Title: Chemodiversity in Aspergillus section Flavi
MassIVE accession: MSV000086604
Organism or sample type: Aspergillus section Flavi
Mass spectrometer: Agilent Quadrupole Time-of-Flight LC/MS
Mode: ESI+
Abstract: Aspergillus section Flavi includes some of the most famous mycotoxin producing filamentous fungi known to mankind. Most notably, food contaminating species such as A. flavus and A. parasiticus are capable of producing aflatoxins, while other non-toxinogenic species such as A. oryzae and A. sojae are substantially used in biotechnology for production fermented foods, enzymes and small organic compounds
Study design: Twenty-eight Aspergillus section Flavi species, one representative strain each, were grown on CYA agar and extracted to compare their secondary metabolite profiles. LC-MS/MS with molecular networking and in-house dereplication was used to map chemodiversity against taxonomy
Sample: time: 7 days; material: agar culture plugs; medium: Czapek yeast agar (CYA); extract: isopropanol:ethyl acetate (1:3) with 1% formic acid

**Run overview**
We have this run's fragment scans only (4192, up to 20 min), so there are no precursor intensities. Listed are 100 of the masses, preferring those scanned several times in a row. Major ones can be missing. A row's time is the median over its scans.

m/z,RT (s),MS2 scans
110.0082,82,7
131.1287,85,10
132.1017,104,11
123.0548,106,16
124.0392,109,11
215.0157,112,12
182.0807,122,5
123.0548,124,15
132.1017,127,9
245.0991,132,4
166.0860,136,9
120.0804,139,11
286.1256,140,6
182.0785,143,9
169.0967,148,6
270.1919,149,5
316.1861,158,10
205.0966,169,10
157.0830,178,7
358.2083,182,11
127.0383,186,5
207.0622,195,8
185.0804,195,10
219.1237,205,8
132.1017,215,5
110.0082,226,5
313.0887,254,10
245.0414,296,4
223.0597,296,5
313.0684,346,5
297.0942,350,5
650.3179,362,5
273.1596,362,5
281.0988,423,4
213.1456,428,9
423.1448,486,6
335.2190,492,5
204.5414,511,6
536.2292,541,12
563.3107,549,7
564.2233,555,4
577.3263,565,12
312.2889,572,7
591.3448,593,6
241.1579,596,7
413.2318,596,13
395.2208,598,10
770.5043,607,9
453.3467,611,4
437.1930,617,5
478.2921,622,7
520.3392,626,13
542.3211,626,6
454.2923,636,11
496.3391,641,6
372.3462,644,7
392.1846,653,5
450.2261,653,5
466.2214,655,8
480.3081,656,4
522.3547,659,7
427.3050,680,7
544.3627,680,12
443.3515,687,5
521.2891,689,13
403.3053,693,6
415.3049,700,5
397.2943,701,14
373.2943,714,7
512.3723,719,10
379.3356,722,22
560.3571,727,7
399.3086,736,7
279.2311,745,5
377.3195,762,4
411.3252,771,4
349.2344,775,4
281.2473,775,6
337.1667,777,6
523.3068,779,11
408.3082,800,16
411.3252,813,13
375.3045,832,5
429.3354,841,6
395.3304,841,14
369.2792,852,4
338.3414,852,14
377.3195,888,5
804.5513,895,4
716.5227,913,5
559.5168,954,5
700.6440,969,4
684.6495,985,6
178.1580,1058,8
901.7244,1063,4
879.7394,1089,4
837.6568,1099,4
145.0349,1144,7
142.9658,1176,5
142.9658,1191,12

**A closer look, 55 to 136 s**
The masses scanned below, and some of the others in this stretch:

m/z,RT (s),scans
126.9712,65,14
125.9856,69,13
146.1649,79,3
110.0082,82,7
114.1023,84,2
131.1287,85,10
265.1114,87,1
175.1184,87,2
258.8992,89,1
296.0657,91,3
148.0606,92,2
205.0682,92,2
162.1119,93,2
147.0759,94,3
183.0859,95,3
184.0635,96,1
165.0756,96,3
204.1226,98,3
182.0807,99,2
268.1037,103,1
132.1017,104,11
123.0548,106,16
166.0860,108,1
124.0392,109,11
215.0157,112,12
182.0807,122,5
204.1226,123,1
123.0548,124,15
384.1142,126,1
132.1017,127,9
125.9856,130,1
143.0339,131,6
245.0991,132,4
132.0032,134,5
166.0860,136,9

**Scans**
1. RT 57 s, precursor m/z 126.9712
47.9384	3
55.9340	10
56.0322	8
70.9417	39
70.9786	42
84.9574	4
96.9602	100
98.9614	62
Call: Reads as inorganic or metal-containing ion.

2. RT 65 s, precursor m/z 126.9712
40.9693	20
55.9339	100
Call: Ion formula probably C3H5Cl2O+. This scan alone may not settle the call. Some main peaks are unassigned, so the spectrum may be mixed.

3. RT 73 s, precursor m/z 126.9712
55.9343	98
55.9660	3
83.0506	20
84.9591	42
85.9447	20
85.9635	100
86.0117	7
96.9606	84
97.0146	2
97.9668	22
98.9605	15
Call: Ion formula probably C3H5Cl2O+. This scan alone may not settle the call. Some main peaks are unassigned, so the spectrum may be mixed.

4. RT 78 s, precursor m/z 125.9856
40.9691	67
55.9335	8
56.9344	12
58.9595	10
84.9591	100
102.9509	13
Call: Reads as inorganic or metal-containing ion.

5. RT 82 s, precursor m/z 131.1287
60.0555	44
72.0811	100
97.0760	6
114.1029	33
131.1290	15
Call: Agmatine, N=C(N)NCCCCN; C5H14N4, [M+H]+. No standard was run. Class: Organonitrogen compounds.
Candidates for C5H14N4 [M+H]+, with the chance of each:
  Agmatine, N=C(N)NCCCCN 0.95
  other 0.05
Assigned peaks:
  131.1290 = C5H15N4+ (precursor)
  114.1029 = C5H12N3+ (NH3 lost)
  72.0811 = C4H10N+ (*CCCCN)

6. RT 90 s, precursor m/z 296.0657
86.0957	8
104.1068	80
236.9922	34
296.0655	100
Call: Glycero-3-phosphocholine, C[N+](C)(C)CCOP(=O)([O-])OCC(O)CO; C8H20NO6P, [M+K]+. No standard was run. Class: Glycerophospholipids.
Candidates for C8H20NO6P [M+K]+, with the chance of each:
  Glycero-3-phosphocholine, C[N+](C)(C)CCOP(=O)([O-])OCC(O)CO 0.95
  other 0.05
Assigned peaks:
  296.0655 = C8H20KNO6P+ (precursor)
  236.9922 = C5H11KO6P+ (*CCOP(=O)([O-])OCC(O)CO)
  104.1068 = C5H14NO+ choline
  86.0957 = C5H12N+

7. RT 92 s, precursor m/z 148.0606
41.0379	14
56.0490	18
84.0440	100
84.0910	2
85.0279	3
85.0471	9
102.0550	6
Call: Neutral formula C5H9NO4 ([M+H]+); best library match glutamic acid, SMILES C(=O)(O)CCC(N)C(=O)O. (Carboxylic acids and derivatives).
Assigned peaks:
  102.0550 = C4H8NO2+ (CH2O2 lost)
  85.0279 = C4H5O2+ (CH5NO2 lost)
  84.0440 = C4H6NO+ (CH2O2 + H2O lost)
  56.0490 = C3H6N+ (C2H4O4 lost)
  41.0379 = C3H5+

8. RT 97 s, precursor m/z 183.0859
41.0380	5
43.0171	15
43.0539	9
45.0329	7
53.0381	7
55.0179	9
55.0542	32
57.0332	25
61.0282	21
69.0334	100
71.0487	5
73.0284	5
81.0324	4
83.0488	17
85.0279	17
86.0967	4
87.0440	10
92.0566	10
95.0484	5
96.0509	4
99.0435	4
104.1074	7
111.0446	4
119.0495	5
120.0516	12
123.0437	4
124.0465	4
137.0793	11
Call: Formula C6H14O6, ion [M+H]+. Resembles Mannitol (C(O)(C(O)CO)C(O)C(O)CO) but not peak for peak; possibly an isomer. Compound class: Organic oxygen compounds > Organooxygen compounds.
Assigned peaks:
  111.0446 = C6H7O2+
  99.0435 = C5H7O2+
  87.0440 = C4H7O2+
  85.0279 = C4H5O2+
  83.0488 = C5H7O+
  81.0324 = C5H5O+
  73.0284 = C3H5O2+
  71.0487 = C4H7O+
  69.0334 = C4H5O+
  61.0282 = C2H5O2+
  57.0332 = C3H5O+
  55.0542 = C4H7+
  55.0179 = C3H3O+
  53.0381 = C4H5+
  45.0329 = C2H5O+
  43.0539 = C3H7+
  43.0171 = C2H3O+
  41.0380 = C3H5+

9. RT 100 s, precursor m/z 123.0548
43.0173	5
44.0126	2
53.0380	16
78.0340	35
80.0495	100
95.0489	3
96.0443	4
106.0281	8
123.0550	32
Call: Nicotinamide, C6H6N2O, [M+H]+, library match (level 2). SMILES N=C(O)c1cccnc1. Belongs to Organoheterocyclic compounds / Pyridines and derivatives.
Assigned peaks:
  123.0550 = C6H7N2O+ (precursor)
  106.0281 = C6H4NO+ (NH3 lost)
  96.0443 = C5H6NO+ (HCN lost)
  80.0495 = C5H6N+ (HNCO lost)
  78.0340 = C5H4N+ (CH3NO lost)
  53.0380 = C4H5+ (C2H2N2O lost)

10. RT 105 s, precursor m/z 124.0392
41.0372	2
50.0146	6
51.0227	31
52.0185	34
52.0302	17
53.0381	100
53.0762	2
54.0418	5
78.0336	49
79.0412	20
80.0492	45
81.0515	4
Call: Putatively nicotinic acid (C6H5NO2, [M+H]+): c1ccc(C(=O)O)cn1 Regioisomers cannot be ruled out by MS2. Class: Pyridines and derivatives.
Assigned peaks:
  80.0492 = C5H6N+ (CO2 lost)
  79.0412 = C5H5N+•
  78.0336 = C5H4N+ (CH2O2 lost)
  53.0381 = C4H5+ (C2HNO2 lost)
  52.0185 = C3H2N+ (C3H4O2 lost)
  51.0227 = C4H3+ (C2H3NO2 lost)

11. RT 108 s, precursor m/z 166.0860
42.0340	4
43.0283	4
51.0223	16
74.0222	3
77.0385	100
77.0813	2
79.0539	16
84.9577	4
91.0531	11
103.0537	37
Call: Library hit: Phenylalanine; C9H11NO2; [M+H]+; NC(Cc1ccccc1)C(=O)O. Belongs to Carboxylic acids and derivatives.
Assigned peaks:
  103.0537 = C8H7+ (CH5NO2 lost)
  91.0531 = C7H7+ benzyl/tropylium
  79.0539 = C6H7+ (*c1ccccc1)
  77.0385 = C6H5+ phenyl
  51.0223 = C4H3+
  42.0340 = C2H4N+

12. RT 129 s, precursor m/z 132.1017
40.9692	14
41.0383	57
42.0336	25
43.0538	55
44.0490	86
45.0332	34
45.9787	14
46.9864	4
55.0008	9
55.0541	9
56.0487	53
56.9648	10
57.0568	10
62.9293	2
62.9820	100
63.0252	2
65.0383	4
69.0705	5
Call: Tentatively Leucine, CC(C)CC(N)C(=O)O or a related isomer (C6H13NO2, [M+H]+). Class: Carboxylic acids and derivatives.
Assigned peaks:
  69.0705 = C5H9+ (CH5NO2 lost)
  56.0487 = C3H6N+ (C3H8O2 lost)
  55.0541 = C4H7+ (C2H7NO2 lost)
  45.0332 = C2H5O+ (C4H9NO lost)
  44.0490 = C2H6N+ (C4H8O2 lost)
  43.0538 = C3H7+ (C3H7NO2 lost)
  42.0336 = C2H4N+ (C4H10O2 lost)
  41.0383 = C3H5+ (C3H9NO2 lost)

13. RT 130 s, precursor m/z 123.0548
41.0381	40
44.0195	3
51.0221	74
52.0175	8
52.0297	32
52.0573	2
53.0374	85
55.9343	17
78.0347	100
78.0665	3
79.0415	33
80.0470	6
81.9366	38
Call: The ion is C6H7N2O+. This scan alone may not settle the call.

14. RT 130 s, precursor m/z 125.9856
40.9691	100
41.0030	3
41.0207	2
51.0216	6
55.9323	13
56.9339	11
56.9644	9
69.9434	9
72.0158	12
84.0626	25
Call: Reads as inorganic or metal-containing ion.

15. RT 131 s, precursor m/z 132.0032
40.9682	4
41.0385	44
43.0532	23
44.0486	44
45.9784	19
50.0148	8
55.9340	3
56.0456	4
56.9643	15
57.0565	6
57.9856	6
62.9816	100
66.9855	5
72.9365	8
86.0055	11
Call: Probably not a sample metabolite as such: salt cluster ion, C3H4NO2Na2+. This scan alone may not settle the call.

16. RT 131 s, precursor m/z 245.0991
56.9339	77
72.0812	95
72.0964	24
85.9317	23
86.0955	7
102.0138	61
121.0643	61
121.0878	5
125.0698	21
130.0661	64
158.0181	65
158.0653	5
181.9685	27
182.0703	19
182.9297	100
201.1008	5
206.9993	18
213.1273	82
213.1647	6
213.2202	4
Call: Low-mass fragments fit 121.0643 C8H9O+, 86.0955 C5H12N+.

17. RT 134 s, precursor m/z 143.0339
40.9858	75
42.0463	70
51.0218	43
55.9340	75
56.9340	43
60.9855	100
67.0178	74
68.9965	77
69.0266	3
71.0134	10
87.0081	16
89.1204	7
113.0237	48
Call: Ion C6H7O4+, likely [M+H]+ of C6H6O4; structure open.
Candidates for C6H6O4 [M+H]+, with the chance of each:
  5-Hydroxymaltol, Cc1occ(O)c(=O)c1O 0.32
  O=c1cc(O)oc(CO)c1 0.21
  O=c1cc(O)cc(CO)o1 0.03
  other 0.44
Assigned peaks:
  113.0237 = C5H5O3+ (CH2O lost)
  87.0081 = C3H3O3+ (C3H4O lost)
  71.0134 = C3H3O2+ (C3H4O2 lost)
  68.9965 = C3HO2+ (C3H6O2 lost)
  67.0178 = C4H3O+ (C2H4O3 lost)
  51.0218 = C4H3+ (C2H4O4 lost)

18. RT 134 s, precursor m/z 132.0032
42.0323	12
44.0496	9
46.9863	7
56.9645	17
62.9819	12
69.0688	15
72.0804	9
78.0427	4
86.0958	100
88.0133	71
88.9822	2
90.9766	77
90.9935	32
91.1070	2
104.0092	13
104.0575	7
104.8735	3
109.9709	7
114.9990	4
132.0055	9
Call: Probably not a sample metabolite as such: salt cluster ion, C3H4NO2Na2+. This scan alone may not settle the call.

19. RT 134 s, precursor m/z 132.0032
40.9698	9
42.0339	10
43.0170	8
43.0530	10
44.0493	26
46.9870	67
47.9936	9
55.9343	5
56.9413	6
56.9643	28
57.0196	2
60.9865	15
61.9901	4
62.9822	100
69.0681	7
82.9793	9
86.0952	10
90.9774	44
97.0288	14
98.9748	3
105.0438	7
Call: Probably not a sample metabolite as such: salt cluster ion, C3H4NO2Na2+.

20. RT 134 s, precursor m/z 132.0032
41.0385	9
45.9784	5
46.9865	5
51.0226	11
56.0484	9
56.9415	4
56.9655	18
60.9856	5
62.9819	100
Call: Reads as inorganic or metal-containing ion.

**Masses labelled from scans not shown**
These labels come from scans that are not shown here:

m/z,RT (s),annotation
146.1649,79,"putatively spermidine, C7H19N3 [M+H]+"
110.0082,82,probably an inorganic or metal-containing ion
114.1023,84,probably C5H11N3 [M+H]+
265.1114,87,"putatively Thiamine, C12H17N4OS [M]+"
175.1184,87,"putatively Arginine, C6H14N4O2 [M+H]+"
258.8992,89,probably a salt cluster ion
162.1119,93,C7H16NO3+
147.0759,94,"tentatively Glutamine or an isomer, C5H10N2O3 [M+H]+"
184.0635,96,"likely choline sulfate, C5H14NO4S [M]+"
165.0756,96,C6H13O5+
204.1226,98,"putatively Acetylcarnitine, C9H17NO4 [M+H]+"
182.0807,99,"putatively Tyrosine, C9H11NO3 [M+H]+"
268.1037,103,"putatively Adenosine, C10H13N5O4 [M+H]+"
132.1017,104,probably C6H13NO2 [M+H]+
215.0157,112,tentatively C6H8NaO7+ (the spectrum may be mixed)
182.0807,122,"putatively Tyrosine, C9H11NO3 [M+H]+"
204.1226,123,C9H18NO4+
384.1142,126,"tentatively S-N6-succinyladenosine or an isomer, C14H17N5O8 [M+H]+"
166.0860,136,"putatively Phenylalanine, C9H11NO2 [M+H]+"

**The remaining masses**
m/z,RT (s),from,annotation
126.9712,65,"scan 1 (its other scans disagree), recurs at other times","probably an inorganic or metal-containing ion (perhaps background, or a peak's tail)"
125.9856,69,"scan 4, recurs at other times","probably an inorganic or metal-containing ion (perhaps background, or a peak's tail)"
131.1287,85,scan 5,"Agmatine, C5H14N4 [M+H]+"
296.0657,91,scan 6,"Glycero-3-phosphocholine, C8H20NO6P [M+K]+"
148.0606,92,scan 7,"putatively glutamic acid, C5H9NO4 [M+H]+"
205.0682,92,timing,probably [M+Na]+ of the molecule that gives 183.0859 (tentatively Mannitol or an isomer)
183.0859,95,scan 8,"tentatively Mannitol or an isomer, C6H14O6 [M+H]+"
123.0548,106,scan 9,"putatively Nicotinamide, C6H6N2O [M+H]+"
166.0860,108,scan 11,"putatively Phenylalanine, C9H11NO2 [M+H]+"
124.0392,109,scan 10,"putatively nicotinic acid, C6H5NO2 [M+H]+"
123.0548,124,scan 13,probably C6H7N2O+
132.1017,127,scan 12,"tentatively Leucine or an isomer, C6H13NO2 [M+H]+"
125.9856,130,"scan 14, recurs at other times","probably an inorganic or metal-containing ion (perhaps background, or a peak's tail)"
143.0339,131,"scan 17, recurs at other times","probably C6H6O4 [M+H]+ (perhaps background, or a peak's tail)"
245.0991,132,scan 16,unknown
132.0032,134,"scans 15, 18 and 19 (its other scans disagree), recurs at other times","probably a salt cluster ion (perhaps background, or a peak's tail)"

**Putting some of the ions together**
- At 95 s, 2 masses probably come from one molecule, tentatively Mannitol or an isomer (C6H14O6): 183.0859 [M+H]+ and 205.0682 [M+Na]+.